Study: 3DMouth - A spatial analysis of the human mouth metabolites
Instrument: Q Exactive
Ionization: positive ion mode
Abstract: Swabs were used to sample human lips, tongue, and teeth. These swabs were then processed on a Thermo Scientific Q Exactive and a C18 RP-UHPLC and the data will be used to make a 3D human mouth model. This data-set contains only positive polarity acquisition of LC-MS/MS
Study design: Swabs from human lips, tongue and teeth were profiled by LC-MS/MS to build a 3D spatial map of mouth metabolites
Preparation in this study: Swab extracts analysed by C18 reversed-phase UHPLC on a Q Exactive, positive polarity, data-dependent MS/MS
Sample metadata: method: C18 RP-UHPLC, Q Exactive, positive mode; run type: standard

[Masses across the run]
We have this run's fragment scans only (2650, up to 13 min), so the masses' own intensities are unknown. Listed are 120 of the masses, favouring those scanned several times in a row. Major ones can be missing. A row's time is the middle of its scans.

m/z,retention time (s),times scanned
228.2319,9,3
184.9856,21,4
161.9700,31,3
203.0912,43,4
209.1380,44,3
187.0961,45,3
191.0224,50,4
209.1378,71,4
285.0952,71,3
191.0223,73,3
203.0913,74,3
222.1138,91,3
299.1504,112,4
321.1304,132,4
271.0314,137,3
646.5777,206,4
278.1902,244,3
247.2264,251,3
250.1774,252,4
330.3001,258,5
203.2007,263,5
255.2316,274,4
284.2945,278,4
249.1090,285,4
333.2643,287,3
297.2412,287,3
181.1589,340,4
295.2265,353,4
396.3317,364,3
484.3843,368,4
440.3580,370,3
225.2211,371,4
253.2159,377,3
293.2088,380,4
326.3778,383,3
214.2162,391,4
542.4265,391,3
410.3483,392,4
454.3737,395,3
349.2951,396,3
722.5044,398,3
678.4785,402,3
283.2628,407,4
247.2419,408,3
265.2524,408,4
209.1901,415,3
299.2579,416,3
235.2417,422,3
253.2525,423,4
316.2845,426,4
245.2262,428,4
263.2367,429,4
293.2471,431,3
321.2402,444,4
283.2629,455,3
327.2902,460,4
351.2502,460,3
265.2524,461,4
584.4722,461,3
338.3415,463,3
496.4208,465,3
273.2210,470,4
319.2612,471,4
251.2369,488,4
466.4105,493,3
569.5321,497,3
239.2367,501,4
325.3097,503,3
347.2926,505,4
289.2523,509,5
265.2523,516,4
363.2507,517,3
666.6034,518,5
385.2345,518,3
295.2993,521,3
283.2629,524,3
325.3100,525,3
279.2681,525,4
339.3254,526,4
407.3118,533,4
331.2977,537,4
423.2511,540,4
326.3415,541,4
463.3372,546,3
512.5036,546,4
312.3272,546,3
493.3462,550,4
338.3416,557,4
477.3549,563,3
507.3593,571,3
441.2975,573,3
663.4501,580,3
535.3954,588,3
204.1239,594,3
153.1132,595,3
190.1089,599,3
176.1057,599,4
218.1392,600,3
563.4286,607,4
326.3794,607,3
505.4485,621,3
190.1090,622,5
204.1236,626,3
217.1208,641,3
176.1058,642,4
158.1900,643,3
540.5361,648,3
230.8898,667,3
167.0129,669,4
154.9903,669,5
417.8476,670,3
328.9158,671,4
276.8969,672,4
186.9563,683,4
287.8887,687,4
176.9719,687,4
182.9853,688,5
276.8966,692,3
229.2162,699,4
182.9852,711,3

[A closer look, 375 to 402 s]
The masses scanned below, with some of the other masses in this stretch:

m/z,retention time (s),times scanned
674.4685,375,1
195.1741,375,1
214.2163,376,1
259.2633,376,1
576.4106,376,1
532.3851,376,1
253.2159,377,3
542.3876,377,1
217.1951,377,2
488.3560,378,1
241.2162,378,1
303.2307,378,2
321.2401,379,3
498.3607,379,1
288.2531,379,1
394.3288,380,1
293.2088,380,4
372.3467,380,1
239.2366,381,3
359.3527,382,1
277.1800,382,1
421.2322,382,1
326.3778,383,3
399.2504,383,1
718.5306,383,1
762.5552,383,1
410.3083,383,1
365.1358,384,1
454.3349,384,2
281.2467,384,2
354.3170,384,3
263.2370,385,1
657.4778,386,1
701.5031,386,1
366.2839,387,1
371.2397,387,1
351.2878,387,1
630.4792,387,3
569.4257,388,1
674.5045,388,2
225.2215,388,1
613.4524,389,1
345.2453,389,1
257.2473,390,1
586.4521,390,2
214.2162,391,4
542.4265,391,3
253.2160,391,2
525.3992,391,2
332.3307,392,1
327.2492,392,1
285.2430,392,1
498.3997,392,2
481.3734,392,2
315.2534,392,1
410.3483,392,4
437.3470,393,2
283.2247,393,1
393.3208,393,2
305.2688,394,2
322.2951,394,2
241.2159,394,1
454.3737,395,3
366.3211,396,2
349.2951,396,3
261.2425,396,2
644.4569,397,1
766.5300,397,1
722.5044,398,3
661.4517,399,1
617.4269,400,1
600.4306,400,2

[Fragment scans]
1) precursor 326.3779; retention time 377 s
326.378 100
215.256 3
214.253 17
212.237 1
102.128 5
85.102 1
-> Best ion formula, uncertain: C22H48N+.
Peak assignments:
- 102.128 C6H16N+
- 214.253 C14H32N+ (loss of C8H16)
- 326.378 C22H48N+ (precursor)

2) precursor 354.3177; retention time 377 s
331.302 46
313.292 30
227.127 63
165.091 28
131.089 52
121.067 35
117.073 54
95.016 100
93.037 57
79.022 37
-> No formula scored well. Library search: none.

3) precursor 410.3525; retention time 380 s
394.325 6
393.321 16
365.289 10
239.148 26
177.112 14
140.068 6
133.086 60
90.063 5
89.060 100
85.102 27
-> Low-mass fragments fit 133.086 C6H13O3+, 89.060 C4H9O2+, 85.102 C6H13+. No formula scored well. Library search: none.

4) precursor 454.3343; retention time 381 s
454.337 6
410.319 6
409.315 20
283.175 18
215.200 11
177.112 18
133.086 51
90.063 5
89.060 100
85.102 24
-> Likely formula C22H44O8 ([M+NH4]+, ion C22H48NO8+).
Structure candidates for C22H44O8 [M+NH4]+, most likely first:
- CCCCCCCCCOCCOCCOCCOCCOCCOCCOC=O (in silico), p=0.14
- none of these, p=0.86
Peak assignments:
- 85.102 C6H13+
- 89.060 C4H9O2+
- 133.086 C6H13O3+
- 177.112 C8H17O4+
- 215.200 C13H27O2+
- 283.175 C12H27O7+ (loss of C10H21NO)
- 409.315 C21H45O7+ (loss of CH3NO)
- 454.337 C22H48NO8+ (precursor)

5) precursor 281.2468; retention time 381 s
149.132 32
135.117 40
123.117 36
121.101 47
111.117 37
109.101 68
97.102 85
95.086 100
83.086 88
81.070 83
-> The ion is C18H33O2+. Likely class: Fatty Acyls.
Peak assignments:
- 81.070 C6H9+
- 83.086 C6H11+ (loss of C12H22O2)
- 95.086 C7H11+ (loss of C11H22O2)
- 97.102 C7H13+ (loss of C11H20O2)
- 109.101 C8H13+ (loss of C10H20O2)
- 111.117 C8H15+ (loss of C10H18O2)
- 121.101 C9H13+ (loss of C9H20O2)
- 135.117 C10H15+ (loss of C8H18O2)
- 149.132 C11H17+ (loss of C7H16O2)

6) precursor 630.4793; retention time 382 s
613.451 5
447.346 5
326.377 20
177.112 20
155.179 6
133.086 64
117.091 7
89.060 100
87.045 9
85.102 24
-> Tentatively CCCCCCCCCCCOCCOCCOCCOCCOCCOCCOCCOCCOCCOCCO or a related isomer (C31H64O11, [M+NH4]+). Likely class: Organooxygen compounds.
Peak assignments:
- 85.102 C6H13+
- 87.045 C4H7O2+
- 89.060 C4H9O2+
- 117.091 C6H13O2+
- 133.086 C6H13O3+
- 155.179 C11H23+
- 177.112 C8H17O4+
- 326.377 C22H48N+
- 613.451 C31H65O11+ (loss of NH3)

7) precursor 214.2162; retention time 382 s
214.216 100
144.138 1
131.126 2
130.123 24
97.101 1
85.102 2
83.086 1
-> The ion is C13H28NO+.
Peak assignments:
- 83.086 C6H11+ (loss of C7H17NO)
- 85.102 C6H13+ (loss of C7H15NO)
- 130.123 C7H16NO+ (loss of C6H12)
- 214.216 C13H28NO+ (precursor)

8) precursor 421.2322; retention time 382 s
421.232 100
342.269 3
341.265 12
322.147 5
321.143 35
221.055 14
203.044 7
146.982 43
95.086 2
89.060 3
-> Likely formula C18H39O7P ([M+Na]+, ion C18H39NaO7P+). Likely class: Organic phosphoric acids and derivatives.
Structure candidates for C18H39O7P [M+Na]+, most likely first:
- Tri(butoxyethyl)phosphate, CCCCOCCOP(=O)(OCCOCCCC)OCCOCCCC, p=0.17
- none of these, p=0.83
Peak assignments:
- 89.060 C4H9O2+
- 95.086 C7H11+
- 146.982 C2H5NaO4P+
- 203.044 C6H13NaO4P+
- 221.055 C6H15NaO5P+
- 321.143 C12H27NaO6P+ (loss of C6H12O)
- 341.265 C18H38NaO4+ (loss of HPO3)
- 421.232 C18H39NaO7P+ (precursor)

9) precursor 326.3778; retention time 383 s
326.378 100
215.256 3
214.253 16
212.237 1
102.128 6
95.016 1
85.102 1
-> The ion is C22H48N+. Likely class: Organonitrogen compounds.
Peak assignments:
- 102.128 C6H16N+
- 214.253 C14H32N+ (loss of C8H16)
- 326.378 C22H48N+ (precursor)

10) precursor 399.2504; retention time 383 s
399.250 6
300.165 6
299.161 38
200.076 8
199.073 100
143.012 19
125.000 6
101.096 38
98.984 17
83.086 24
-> Comes out with scan 8, and together they fit one molecule, C18H39O7P, as [M+Na]+ there and [M+H]+ here. C18H39O7P, [M+H]+: Tri(butoxyethyl)phosphate or an isomer (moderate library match). CCCCOCCOP(=O)(OCCOCCCC)OCCOCCCC.
Peak assignments:
- 83.086 C6H11+
- 98.984 H4O4P+
- 101.096 C6H13O+
- 125.000 C2H6O4P+
- 199.073 C6H16O5P+
- 299.161 C12H28O6P+ (loss of C6H12O)
- 399.250 C18H40O7P+ (precursor)

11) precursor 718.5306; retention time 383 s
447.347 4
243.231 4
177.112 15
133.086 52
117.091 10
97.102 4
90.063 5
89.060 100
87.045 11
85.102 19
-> Likely formula C35H72O13 ([M+NH4]+, ion C35H76NO13+). Likely class: Organooxygen compounds.
Structure candidates for C35H72O13 [M+NH4]+, most likely first:
- CCCCCCCCCCCOCCOCCOCCOCCOCCOCCOCCOCCOCCOCCOCCOCCO, p=0.48
- none of these, p=0.52
Peak assignments:
- 85.102 C6H13+
- 87.045 C4H7O2+
- 89.060 C4H9O2+
- 117.091 C6H13O2+
- 133.086 C6H13O3+
- 177.112 C8H17O4+
- 243.231 C15H31O2+

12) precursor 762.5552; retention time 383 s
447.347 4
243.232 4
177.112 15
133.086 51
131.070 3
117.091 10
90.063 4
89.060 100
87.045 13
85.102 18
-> Best ion formula, uncertain: C37H80NO14+. Likely class: Organooxygen compounds.
Structure candidates for C37H76O14 [M+NH4]+, most likely first:
- CCCCCCCCCCOCC(C)OCCOCCOCCOCCOCCOCCOCCOCCOCCOCCOCCOCCO (in silico), p=0.12
- CCCCCCCCCCCOCCOCCOCCOCCOCCOCCOCCOCCOCCOCCOCCOCCOCCO, p=0.03
- none of these, p=0.85
Peak assignments:
- 85.102 C6H13+
- 87.045 C4H7O2+
- 89.060 C4H9O2+
- 117.091 C6H13O2+
- 133.086 C6H13O3+
- 177.112 C8H17O4+
- 243.232 C15H31O2+

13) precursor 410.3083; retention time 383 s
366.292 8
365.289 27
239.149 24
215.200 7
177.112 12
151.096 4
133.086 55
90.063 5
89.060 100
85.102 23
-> Likely formula C20H40O7 ([M+NH4]+, ion C20H44NO7+).
Structure candidates for C20H40O7 [M+NH4]+, most likely first:
- CCCCCCCCCOCCOCCOCCOCCOCCOC=O (in silico), p=0.14
- none of these, p=0.86
Peak assignments:
- 85.102 C6H13+
- 89.060 C4H9O2+
- 133.086 C6H13O3+
- 151.096 C6H15O4+
- 177.112 C8H17O4+
- 215.200 C13H27O2+ (loss of C7H17NO5)
- 239.149 C10H23O6+ (loss of C10H21NO)
- 365.289 C19H41O6+ (loss of CH3NO)

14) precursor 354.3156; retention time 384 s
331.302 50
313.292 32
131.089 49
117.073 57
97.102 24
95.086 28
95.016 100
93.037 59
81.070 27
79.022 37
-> Low-mass fragments fit 97.102 C7H13+, 95.086 C7H11+, 81.070 C6H9+. No formula scored well. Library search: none.

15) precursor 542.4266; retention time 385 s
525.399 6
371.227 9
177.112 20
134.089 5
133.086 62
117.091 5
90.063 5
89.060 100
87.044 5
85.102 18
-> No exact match. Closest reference: Polidocanol, CCCCCCCCCCCCOCCOCCOCCOCCOCCOCCOCCOCCOCCO ([M+NH4]+ 600.4681), shifted by -58.0419 (-C3H6O). That gives C27H56O9 ([M+NH4]+). Treat the relationship as a lead only.
Peak assignments:
- 85.102 C6H13+
- 87.044 C4H7O2+
- 89.060 C4H9O2+
- 117.091 C6H13O2+
- 133.086 C6H13O3+
- 177.112 C8H17O4+
- 371.227 C16H35O9+ (loss of C11H25N)
- 525.399 C27H57O9+ (loss of NH3)

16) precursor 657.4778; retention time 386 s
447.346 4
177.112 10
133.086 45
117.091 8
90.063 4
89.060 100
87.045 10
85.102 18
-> Tentatively CCCCCCCCCCCOCCOCCOCCOCCOCCOCCOCCOCCOCCOCCOCCO or a related isomer (C33H68O12, [M+H]+). Likely class: Organooxygen compounds.
Peak assignments:
- 85.102 C6H13+
- 87.045 C4H7O2+
- 89.060 C4H9O2+
- 117.091 C6H13O2+
- 133.086 C6H13O3+
- 177.112 C8H17O4+

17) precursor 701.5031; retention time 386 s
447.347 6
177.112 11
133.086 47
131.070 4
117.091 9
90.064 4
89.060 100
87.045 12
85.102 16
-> Comes out with scan 11, and the two masses fit one molecule, C35H72O13, as [M+NH4]+ there and [M+H]+ here. The ion is then C35H73O13+.
Structure candidates for C35H72O13 [M+H]+, most likely first:
- CCCCCCCCCCCOCCOCCOCCOCCOCCOCCOCCOCCOCCOCCOCCOCCO, p=0.48
- none of these, p=0.52
Peak assignments:
- 85.102 C6H13+
- 87.045 C4H7O2+
- 89.060 C4H9O2+
- 117.091 C6H13O2+
- 133.086 C6H13O3+
- 177.112 C8H17O4+

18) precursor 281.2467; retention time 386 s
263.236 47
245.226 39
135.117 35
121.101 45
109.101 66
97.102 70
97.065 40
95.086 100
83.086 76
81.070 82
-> The ion is C18H33O2+. Likely class: Fatty Acyls.
Peak assignments:
- 81.070 C6H9+
- 83.086 C6H11+ (loss of C12H22O2)
- 95.086 C7H11+ (loss of C11H22O2)
- 97.065 C6H9O+ (loss of C12H24O)
- 97.102 C7H13+ (loss of C11H20O2)
- 109.101 C8H13+ (loss of C10H20O2)
- 121.101 C9H13+ (loss of C9H20O2)
- 135.117 C10H15+ (loss of C8H18O2)
- 245.226 C18H29+ (loss of 2 H2O)
- 263.236 C18H31O+ (loss of H2O)

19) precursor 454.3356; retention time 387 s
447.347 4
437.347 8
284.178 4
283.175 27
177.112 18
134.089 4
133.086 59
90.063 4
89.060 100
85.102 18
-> Likely formula C22H44O8 ([M+NH4]+, ion C22H48NO8+). Likely class: Carboxylic acids and derivatives.
Structure candidates for C22H44O8 [M+NH4]+, most likely first:
- CCCCCCCCCOCCOCCOCCOCCOCCOCCOC=O (in silico), p=0.14
- none of these, p=0.86
Peak assignments:
- 85.102 C6H13+
- 89.060 C4H9O2+
- 133.086 C6H13O3+
- 177.112 C8H17O4+
- 283.175 C12H27O7+ (loss of C10H21NO)

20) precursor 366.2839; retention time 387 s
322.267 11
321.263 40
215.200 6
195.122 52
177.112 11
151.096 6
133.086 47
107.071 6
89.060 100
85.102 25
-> Likely formula C18H36O6 ([M+NH4]+, ion C18H40NO6+). Likely class: Carboxylic acids and derivatives.
Peak assignments:
- 85.102 C6H13+
- 89.060 C4H9O2+
- 107.071 C4H11O3+
- 133.086 C6H13O3+
- 151.096 C6H15O4+
- 177.112 C8H17O4+ (loss of C10H23NO2)
- 195.122 C8H19O5+ (loss of C10H21NO)
- 215.200 C13H27O2+ (loss of C5H13NO4)
- 321.263 C17H37O5+ (loss of CH3NO)

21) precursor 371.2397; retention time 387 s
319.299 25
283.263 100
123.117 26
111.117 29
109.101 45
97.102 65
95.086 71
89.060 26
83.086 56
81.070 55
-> Elutes with scan 20, and the two masses fit one molecule, C18H36O6, as [M+NH4]+ there and [M+Na]+ here. Without that clue: Low-mass fragments fit 111.117 C8H15+, 109.101 C8H13+, 97.102 C7H13+, 95.086 C7H11+, 89.060 C4H9O2+, 83.086 C6H11+, 81.070 C6H9+. No formula scored well. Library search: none.

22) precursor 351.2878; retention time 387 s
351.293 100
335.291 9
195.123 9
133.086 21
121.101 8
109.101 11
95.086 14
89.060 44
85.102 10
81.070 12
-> Low-mass fragments fit 133.086 C6H13O3+, 121.101 C9H13+, 109.101 C8H13+, 95.086 C7H11+, 89.060 C4H9O2+, 85.102 C6H13+, 81.070 C6H9+. No formula scored well. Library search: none. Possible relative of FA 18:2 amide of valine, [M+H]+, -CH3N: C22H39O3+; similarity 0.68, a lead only.

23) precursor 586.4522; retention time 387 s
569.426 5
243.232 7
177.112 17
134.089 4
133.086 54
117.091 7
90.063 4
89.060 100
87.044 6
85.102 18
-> Tentatively CCCCCCCCCCCOCCOCCOCCOCCOCCOCCOCCOCCOCCO or a related isomer (C29H60O10, [M+NH4]+). Likely class: Organooxygen compounds.
Peak assignments:
- 85.102 C6H13+
- 87.044 C4H7O2+
- 89.060 C4H9O2+
- 117.091 C6H13O2+
- 133.086 C6H13O3+
- 177.112 C8H17O4+
- 243.232 C15H31O2+
- 569.426 C29H61O10+ (loss of NH3)

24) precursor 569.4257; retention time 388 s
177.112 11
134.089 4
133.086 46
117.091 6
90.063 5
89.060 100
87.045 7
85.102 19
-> Comes out with scan 23, and together they fit one molecule, C29H60O10, as [M+NH4]+ there and [M+H]+ here. Tentatively CCCCCCCCCCCOCCOCCOCCOCCOCCOCCOCCOCCOCCO or a related isomer (C29H60O10, [M+H]+). Likely class: Organooxygen compounds.
Peak assignments:
- 85.102 C6H13+
- 87.045 C4H7O2+
- 89.060 C4H9O2+
- 117.091 C6H13O2+
- 133.086 C6H13O3+
- 177.112 C8H17O4+

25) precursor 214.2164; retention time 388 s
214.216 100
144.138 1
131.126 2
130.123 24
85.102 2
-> Likely formula C13H27NO ([M+H]+, ion C13H28NO+).
Peak assignments:
- 85.102 C6H13+ (loss of C7H15NO)
- 130.123 C7H16NO+ (loss of C6H12)
- 214.216 C13H28NO+ (precursor)

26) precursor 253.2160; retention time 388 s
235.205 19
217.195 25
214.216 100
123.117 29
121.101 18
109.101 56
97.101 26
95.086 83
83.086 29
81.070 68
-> The ion is C16H29O2+. Likely class: Fatty Acyls.
Peak assignments:
- 81.070 C6H9+ (loss of C10H20O2)
- 83.086 C6H11+ (loss of C10H18O2)
- 95.086 C7H11+ (loss of C9H18O2)
- 97.101 C7H13+ (loss of C9H16O2)
- 109.101 C8H13+ (loss of C8H16O2)
- 121.101 C9H13+ (loss of C7H16O2)
- 217.195 C16H25+ (loss of 2 H2O)
- 235.205 C16H27O+ (loss of H2O)

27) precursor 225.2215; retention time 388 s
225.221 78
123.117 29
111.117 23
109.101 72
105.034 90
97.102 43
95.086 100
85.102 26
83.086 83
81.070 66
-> The ion is C15H29O+.
Peak assignments:
- 81.070 C6H9+ (loss of C9H20O)
- 83.086 C6H11+ (loss of C9H18O)
- 85.102 C6H13+ (loss of C9H16O)
- 95.086 C7H11+ (loss of C8H18O)
- 97.102 C7H13+ (loss of C8H16O)
- 109.101 C8H13+ (loss of C7H16O)
- 111.117 C8H15+ (loss of C7H14O)
- 225.221 C15H29O+ (precursor)

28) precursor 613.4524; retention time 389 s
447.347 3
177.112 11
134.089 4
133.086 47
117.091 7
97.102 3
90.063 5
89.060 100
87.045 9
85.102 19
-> Elutes with scan 6, and together they fit one molecule, C31H64O11, as [M+NH4]+ there and [M+H]+ here. Tentatively CCCCCCCCCCCOCCOCCOCCOCCOCCOCCOCCOCCOCCOCCO or a related isomer (C31H64O11, [M+H]+).
Peak assignments:
- 85.102 C6H13+
- 87.045 C4H7O2+
- 89.060 C4H9O2+
- 117.091 C6H13O2+
- 133.086 C6H13O3+
- 177.112 C8H17O4+

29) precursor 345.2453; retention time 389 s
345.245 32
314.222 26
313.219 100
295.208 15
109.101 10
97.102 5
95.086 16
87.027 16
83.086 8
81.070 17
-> Neutral losses: CH4O to 313.219. Tentative formulas, best first: C19H37O3S+, score 0.83. If C19H37O3S+: fragments: 313.219 C18H33O2S+, 295.208 C18H31OS+, 109.101 C8H13+, 97.102 C7H13+, 95.086 C7H11+, 87.027 C4H7S+, 83.086 C6H11+, 81.070 C6H9+. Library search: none.

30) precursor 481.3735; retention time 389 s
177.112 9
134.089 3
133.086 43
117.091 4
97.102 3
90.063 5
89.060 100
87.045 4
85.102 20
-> The ion is C25H53O8+. Likely class: Organooxygen compounds.
Peak assignments:
- 85.102 C6H13+
- 89.060 C4H9O2+
- 133.086 C6H13O3+
- 177.112 C8H17O4+

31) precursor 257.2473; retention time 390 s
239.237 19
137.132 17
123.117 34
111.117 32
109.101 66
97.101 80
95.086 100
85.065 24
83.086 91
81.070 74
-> The ion is C16H33O2+.
Peak assignments:
- 81.070 C6H9+
- 83.086 C6H11+ (loss of C10H22O2)
- 85.065 C5H9O+ (loss of C11H24O)
- 95.086 C7H11+
- 97.101 C7H13+ (loss of C9H20O2)
- 109.101 C8H13+
- 111.117 C8H15+ (loss of C8H18O2)
- 137.132 C10H17+
- 239.237 C16H31O+ (loss of H2O)

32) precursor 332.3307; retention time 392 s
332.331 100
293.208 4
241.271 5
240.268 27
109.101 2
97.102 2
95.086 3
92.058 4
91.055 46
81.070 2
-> [M]+ of C23H42N: Benzyl-dimethyl-tetradecylammonium, CCCCCCCCCCCCCC[N+](C)(C)Cc1ccccc1, or an isomer much like it.
Peak assignments:
- 81.070 C6H9+
- 91.055 C7H7+
- 95.086 C7H11+
- 109.101 C8H13+
- 240.268 C16H34N+ (loss of C7H8)
- 332.331 C23H42N+ (precursor)

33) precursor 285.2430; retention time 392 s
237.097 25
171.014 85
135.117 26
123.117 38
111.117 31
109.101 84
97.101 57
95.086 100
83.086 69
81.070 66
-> The ion is C17H33O3+.
Peak assignments:
- 81.070 C6H9+
- 83.086 C6H11+
- 95.086 C7H11+ (loss of C10H22O3)
- 97.101 C7H13+ (loss of C10H20O3)
- 109.101 C8H13+ (loss of C9H20O3)
- 111.117 C8H15+ (loss of C9H18O3)
- 135.117 C10H15+

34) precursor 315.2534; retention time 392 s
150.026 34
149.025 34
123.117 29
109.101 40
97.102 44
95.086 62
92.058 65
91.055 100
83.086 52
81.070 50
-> The ion is C18H35O4+.
Peak assignments:
- 81.070 C6H9+
- 83.086 C6H11+
- 91.055 C7H7+
- 95.086 C7H11+
- 97.102 C7H13+
- 109.101 C8H13+

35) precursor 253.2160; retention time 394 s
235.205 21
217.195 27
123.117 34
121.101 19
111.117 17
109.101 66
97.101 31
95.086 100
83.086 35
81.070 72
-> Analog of FA 20:2; mass difference -56.0626, -C4H8. That gives C16H28O2 ([M+H]+). Suggests C4H8 fewer (shorter chain). The link is tentative.
Peak assignments:
- 81.070 C6H9+ (loss of C10H20O2)
- 83.086 C6H11+ (loss of C10H18O2)
- 95.086 C7H11+ (loss of C9H18O2)
- 97.101 C7H13+ (loss of C9H16O2)
- 109.101 C8H13+ (loss of C8H16O2)
- 111.117 C8H15+ (loss of C8H14O2)
- 121.101 C9H13+ (loss of C7H16O2)
- 217.195 C16H25+ (loss of 2 H2O)
- 235.205 C16H27O+ (loss of H2O)

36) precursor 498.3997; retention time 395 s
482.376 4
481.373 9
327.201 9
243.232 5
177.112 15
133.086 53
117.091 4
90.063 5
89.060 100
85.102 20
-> Tentatively CCCCCCCCCCCOCCOCCOCCOCCOCCOCCOCCO or a related isomer (C25H52O8, [M+NH4]+).
Peak assignments:
- 85.102 C6H13+
- 89.060 C4H9O2+
- 117.091 C6H13O2+
- 133.086 C6H13O3+
- 177.112 C8H17O4+
- 243.232 C15H31O2+
- 327.201 C14H31O8+ (loss of C11H25N)
- 481.373 C25H53O8+ (loss of NH3)

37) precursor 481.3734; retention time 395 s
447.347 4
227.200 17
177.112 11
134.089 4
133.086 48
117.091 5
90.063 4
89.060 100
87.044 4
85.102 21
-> Comes out with scan 36, and the two masses fit one molecule, C25H52O8, as [M+NH4]+ there and [M+H]+ here. So this ion is probably C25H53O8+.
Structure candidates for C25H52O8 [M+H]+, most likely first:
- CCCCCCCCCCCOCCOCCOCCOCCOCCOCCOCCO, p=0.34
- none of these, p=0.66
Peak assignments:
- 85.102 C6H13+
- 89.060 C4H9O2+
- 117.091 C6H13O2+
- 133.086 C6H13O3+
- 177.112 C8H17O4+
- 227.200 C14H27O2+

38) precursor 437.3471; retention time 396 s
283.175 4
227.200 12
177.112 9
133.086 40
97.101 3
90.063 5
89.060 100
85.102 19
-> Likely formula C23H48O7 ([M+H]+, ion C23H49O7+). Likely class: Organooxygen compounds.
Structure candidates for C23H48O7 [M+H]+, most likely first:
- CCCCCCCCCCCOCCOCCOCCOCCOCCOCCO, p=0.47
- none of these, p=0.53
Peak assignments:
- 85.102 C6H13+
- 89.060 C4H9O2+
- 133.086 C6H13O3+
- 177.112 C8H17O4+
- 227.200 C14H27O2+
- 283.175 C12H27O7+ (loss of C11H22)

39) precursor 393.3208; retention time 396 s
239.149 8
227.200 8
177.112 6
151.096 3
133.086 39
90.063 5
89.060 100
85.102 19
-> Tentatively 2-[2-[2-[2-(2-undecoxyethoxy)ethoxy]ethoxy]ethoxy]ethanol, CCCCCCCCCCCOCCOCCOCCOCCOCCO or a related isomer (C21H44O6, [M+H]+).
Peak assignments:
- 85.102 C6H13+
- 239.149 C10H23O6+ (loss of C11H22)

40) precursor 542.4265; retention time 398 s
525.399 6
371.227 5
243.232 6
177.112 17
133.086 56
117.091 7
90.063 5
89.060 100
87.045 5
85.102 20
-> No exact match. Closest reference: Polidocanol, CCCCCCCCCCCCOCCOCCOCCOCCOCCOCCOCCOCCOCCO ([M+NH4]+ 600.4681), shifted by -58.0419 (-C3H6O). Ion C27H60NO9+, neutral C27H56O9. Treat the relationship as a lead only.
Peak assignments:
- 85.102 C6H13+
- 87.045 C4H7O2+
- 89.060 C4H9O2+
- 117.091 C6H13O2+
- 133.086 C6H13O3+
- 177.112 C8H17O4+
- 243.232 C15H31O2+
- 371.227 C16H35O9+ (loss of C11H25N)
- 525.399 C27H57O9+ (loss of NH3)

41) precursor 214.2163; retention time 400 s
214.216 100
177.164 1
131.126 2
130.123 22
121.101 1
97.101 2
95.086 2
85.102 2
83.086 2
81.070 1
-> Likely formula C13H27NO ([M+H]+, ion C13H28NO+).
Peak assignments:
- 81.070 C6H9+
- 83.086 C6H11+ (loss of C7H17NO)
- 85.102 C6H13+ (loss of C7H15NO)
- 95.086 C7H11+
- 97.101 C7H13+ (loss of C6H15NO)
- 130.123 C7H16NO+ (loss of C6H12)
- 214.216 C13H28NO+ (precursor)

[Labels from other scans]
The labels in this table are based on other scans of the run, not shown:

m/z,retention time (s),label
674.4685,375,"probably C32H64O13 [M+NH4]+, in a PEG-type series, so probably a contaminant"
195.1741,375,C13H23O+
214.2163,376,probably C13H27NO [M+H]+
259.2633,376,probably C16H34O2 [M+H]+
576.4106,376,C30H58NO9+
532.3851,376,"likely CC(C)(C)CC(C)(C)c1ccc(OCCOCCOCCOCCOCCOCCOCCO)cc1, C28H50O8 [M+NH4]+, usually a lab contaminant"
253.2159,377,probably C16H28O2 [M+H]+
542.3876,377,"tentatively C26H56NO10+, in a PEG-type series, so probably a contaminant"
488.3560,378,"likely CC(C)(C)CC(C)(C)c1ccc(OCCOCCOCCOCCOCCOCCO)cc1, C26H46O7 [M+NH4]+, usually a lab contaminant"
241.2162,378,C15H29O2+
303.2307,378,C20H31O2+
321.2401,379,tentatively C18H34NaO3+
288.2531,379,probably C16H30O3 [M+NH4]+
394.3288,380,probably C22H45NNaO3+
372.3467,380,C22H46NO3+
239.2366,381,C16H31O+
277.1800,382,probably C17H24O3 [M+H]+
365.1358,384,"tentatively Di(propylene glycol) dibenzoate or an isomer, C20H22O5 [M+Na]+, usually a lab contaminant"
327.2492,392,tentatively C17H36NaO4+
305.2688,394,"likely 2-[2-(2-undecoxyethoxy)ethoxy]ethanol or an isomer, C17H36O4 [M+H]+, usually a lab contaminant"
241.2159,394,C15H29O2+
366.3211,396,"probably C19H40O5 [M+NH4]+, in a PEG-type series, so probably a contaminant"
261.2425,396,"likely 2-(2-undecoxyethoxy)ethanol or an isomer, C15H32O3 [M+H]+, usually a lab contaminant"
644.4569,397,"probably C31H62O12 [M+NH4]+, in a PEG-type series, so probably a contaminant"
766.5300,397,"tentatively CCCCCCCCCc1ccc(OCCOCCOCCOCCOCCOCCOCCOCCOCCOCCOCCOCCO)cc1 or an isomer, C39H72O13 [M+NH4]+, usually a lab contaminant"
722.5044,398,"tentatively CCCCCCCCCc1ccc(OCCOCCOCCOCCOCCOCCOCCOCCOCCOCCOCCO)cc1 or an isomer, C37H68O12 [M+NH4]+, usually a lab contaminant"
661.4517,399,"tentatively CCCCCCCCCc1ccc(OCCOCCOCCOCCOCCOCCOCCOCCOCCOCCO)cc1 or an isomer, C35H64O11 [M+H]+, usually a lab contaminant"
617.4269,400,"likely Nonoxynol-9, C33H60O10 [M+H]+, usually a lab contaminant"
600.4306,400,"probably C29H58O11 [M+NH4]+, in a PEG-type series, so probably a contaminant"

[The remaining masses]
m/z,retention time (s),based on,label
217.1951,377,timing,probably [M+H-2H2O]+ of the molecule that gives 253.2159 (C16H28O2)
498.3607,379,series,"likely a PEG-type polymer or detergent, in a series with steps of C2H4O"
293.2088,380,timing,probably [M+Na]+ of the molecule that gives 288.2531 (C16H30O3)
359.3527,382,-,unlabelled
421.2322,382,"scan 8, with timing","probably [M+Na]+ of the molecule that gives 399.2504 (tentatively Tri(butoxyethyl)phosphate or an isomer), usually a lab contaminant"
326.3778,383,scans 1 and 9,tentatively C22H48N+
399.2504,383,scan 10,"tentatively Tri(butoxyethyl)phosphate or an isomer, C18H39O7P [M+H]+, usually a lab contaminant"
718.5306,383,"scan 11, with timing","probably [M+NH4]+ of the molecule that gives 701.5031 (C35H72O13), in a PEG-type series, so probably a contaminant"
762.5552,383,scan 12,"tentatively C37H80NO14+, in a PEG-type series, so probably a contaminant"
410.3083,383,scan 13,"probably C20H40O7 [M+NH4]+, in a PEG-type series, so probably a contaminant"
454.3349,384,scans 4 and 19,"probably C22H44O8 [M+NH4]+, in a PEG-type series, so probably a contaminant"
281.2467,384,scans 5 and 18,C18H33O2+
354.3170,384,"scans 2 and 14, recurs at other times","unlabelled (perhaps background, or a peak's tail)"
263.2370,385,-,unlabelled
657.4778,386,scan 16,"tentatively CCCCCCCCCCCOCCOCCOCCOCCOCCOCCOCCOCCOCCOCCOCCO or an isomer, C33H68O12 [M+H]+, usually a lab contaminant"
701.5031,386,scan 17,"probably C35H72O13 [M+H]+, in a PEG-type series, so probably a contaminant"
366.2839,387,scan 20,probably C18H36O6 [M+NH4]+
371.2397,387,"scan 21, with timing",probably [M+Na]+ of the molecule that gives 366.2839 (C18H36O6)
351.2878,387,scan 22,unlabelled
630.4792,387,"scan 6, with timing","probably [M+NH4]+ of the molecule that gives 613.4524 (tentatively CCCCCCCCCCCOCCOCCOCCOCCOCCOCCOCCOCCOCCOCCO or an isomer), usually a lab contaminant"
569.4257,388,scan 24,"tentatively CCCCCCCCCCCOCCOCCOCCOCCOCCOCCOCCOCCOCCO or an isomer, C29H60O10 [M+H]+, usually a lab contaminant"
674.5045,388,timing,"probably [M+NH4]+ of the molecule that gives 657.4778 (C33H68O12), usually a lab contaminant"
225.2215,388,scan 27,C15H29O+
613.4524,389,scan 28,"tentatively CCCCCCCCCCCOCCOCCOCCOCCOCCOCCOCCOCCOCCOCCO or an isomer, C31H64O11 [M+H]+, usually a lab contaminant"
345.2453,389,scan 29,unlabelled
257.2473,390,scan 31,C16H33O2+
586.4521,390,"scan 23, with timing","probably [M+NH4]+ of the molecule that gives 569.4257 (tentatively CCCCCCCCCCCOCCOCCOCCOCCOCCOCCOCCOCCOCCO or an isomer), usually a lab contaminant"
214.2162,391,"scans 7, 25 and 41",probably C13H27NO [M+H]+
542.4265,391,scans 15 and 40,"probably C27H56O9 [M+NH4]+, in a PEG-type series, so probably a contaminant"
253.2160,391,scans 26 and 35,probably C16H28O2 [M+H]+
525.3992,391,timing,"probably [M+H]+ of the molecule that gives 542.4265 (C27H56O9), in a PEG-type series, so probably a contaminant"
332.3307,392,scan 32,"Benzyl-dimethyl-tetradecylammonium or an isomer, C23H42N [M]+, usually a lab contaminant"
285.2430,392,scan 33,C17H33O3+
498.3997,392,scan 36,"tentatively CCCCCCCCCCCOCCOCCOCCOCCOCCOCCOCCO or an isomer, C25H52O8 [M+NH4]+, usually a lab contaminant"
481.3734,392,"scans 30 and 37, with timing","probably [M+H]+ of the molecule that gives 498.3997 (tentatively CCCCCCCCCCCOCCOCCOCCOCCOCCOCCOCCO or an isomer), usually a lab contaminant"
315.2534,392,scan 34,C18H35O4+
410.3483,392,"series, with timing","probably [M+NH4]+ of the molecule that gives 393.3208 (C21H44O6), usually a lab contaminant"
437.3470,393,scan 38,"probably C23H48O7 [M+H]+, in a PEG-type series, so probably a contaminant"
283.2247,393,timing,"probably [M+Na]+ of the molecule that gives 261.2425 (likely 2-(2-undecoxyethoxy)ethanol or an isomer), usually a lab contaminant"
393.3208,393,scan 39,"tentatively 2-[2-[2-[2-(2-undecoxyethoxy)ethoxy]ethoxy]ethoxy]ethanol or an isomer, C21H44O6 [M+H]+, usually a lab contaminant"
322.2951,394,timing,"probably [M+NH4]+ of the molecule that gives 305.2688 (likely 2-[2-(2-undecoxyethoxy)ethoxy]ethanol or an isomer), usually a lab contaminant"
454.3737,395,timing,"probably [M+NH4]+ of the molecule that gives 437.3470 (C23H48O7), in a PEG-type series, so probably a contaminant"
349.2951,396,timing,"probably [M+H]+ of the molecule that gives 366.3211 (C19H40O5), in a PEG-type series, so probably a contaminant"

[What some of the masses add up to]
- At 377 s, 2 masses probably come from one molecule, C16H28O2: 253.2159 [M+H]+ and 217.1951 [M+H-2H2O]+.
- At 379 s, 2 masses probably come from one molecule, C16H30O3: 288.2531 [M+NH4]+ and 293.2088 [M+Na]+.
- At 383 s, 2 masses probably come from one molecule, tentatively Tri(butoxyethyl)phosphate or an isomer (C18H39O7P), usually a lab contaminant: 399.2504 [M+H]+ and 421.2322 [M+Na]+.
- At 386 s, 2 masses probably come from one molecule, tentatively CCCCCCCCCCCOCCOCCOCCOCCOCCOCCOCCOCCOCCOCCOCCO or an isomer (C33H68O12), usually a lab contaminant: 657.4778 [M+H]+ and 674.5045 [M+NH4]+.
- At 386 s, 2 masses probably come from one molecule, C35H72O13, in a PEG-type series, so probably a contaminant: 701.5031 [M+H]+ and 718.5306 [M+NH4]+.
- At 387 s, 2 masses probably come from one molecule, C18H36O6: 366.2839 [M+NH4]+ and 371.2397 [M+Na]+.
- At 388 s, 2 masses probably come from one molecule, tentatively CCCCCCCCCCCOCCOCCOCCOCCOCCOCCOCCOCCOCCO or an isomer (C29H60O10), usually a lab contaminant: 569.4257 [M+H]+ and 586.4521 [M+NH4]+.
- At 389 s, 2 masses probably come from one molecule, tentatively CCCCCCCCCCCOCCOCCOCCOCCOCCOCCOCCOCCOCCOCCO or an isomer (C31H64O11), usually a lab contaminant: 613.4524 [M+H]+ and 630.4792 [M+NH4]+.
- At 391 s, 2 masses probably come from one molecule, C27H56O9, in a PEG-type series, so probably a contaminant: 542.4265 [M+NH4]+ and 525.3992 [M+H]+.
- At 392 s, 2 masses probably come from one molecule, tentatively CCCCCCCCCCCOCCOCCOCCOCCOCCOCCOCCO or an isomer (C25H52O8), usually a lab contaminant: 498.3997 [M+NH4]+ and 481.3734 [M+H]+.
- At 393 s, 2 masses probably come from one molecule, C23H48O7, in a PEG-type series, so probably a contaminant: 437.3470 [M+H]+ and 454.3737 [M+NH4]+.
- At 393 s, 2 masses probably come from one molecule, tentatively 2-[2-[2-[2-(2-undecoxyethoxy)ethoxy]ethoxy]ethoxy]ethanol or an isomer (C21H44O6), usually a lab contaminant: 393.3208 [M+H]+ and 410.3483 [M+NH4]+.
- At 394 s, 2 masses probably come from one molecule, likely 2-[2-(2-undecoxyethoxy)ethoxy]ethanol or an isomer (C17H36O4), usually a lab contaminant: 305.2688 [M+H]+ and 322.2951 [M+NH4]+.
- At 396 s, 2 masses probably come from one molecule, C19H40O5, in a PEG-type series, so probably a contaminant: 366.3211 [M+NH4]+ and 349.2951 [M+H]+.
- At 396 s, 2 masses probably come from one molecule, likely 2-(2-undecoxyethoxy)ethanol or an isomer (C15H32O3), usually a lab contaminant: 261.2425 [M+H]+ and 283.2247 [M+Na]+.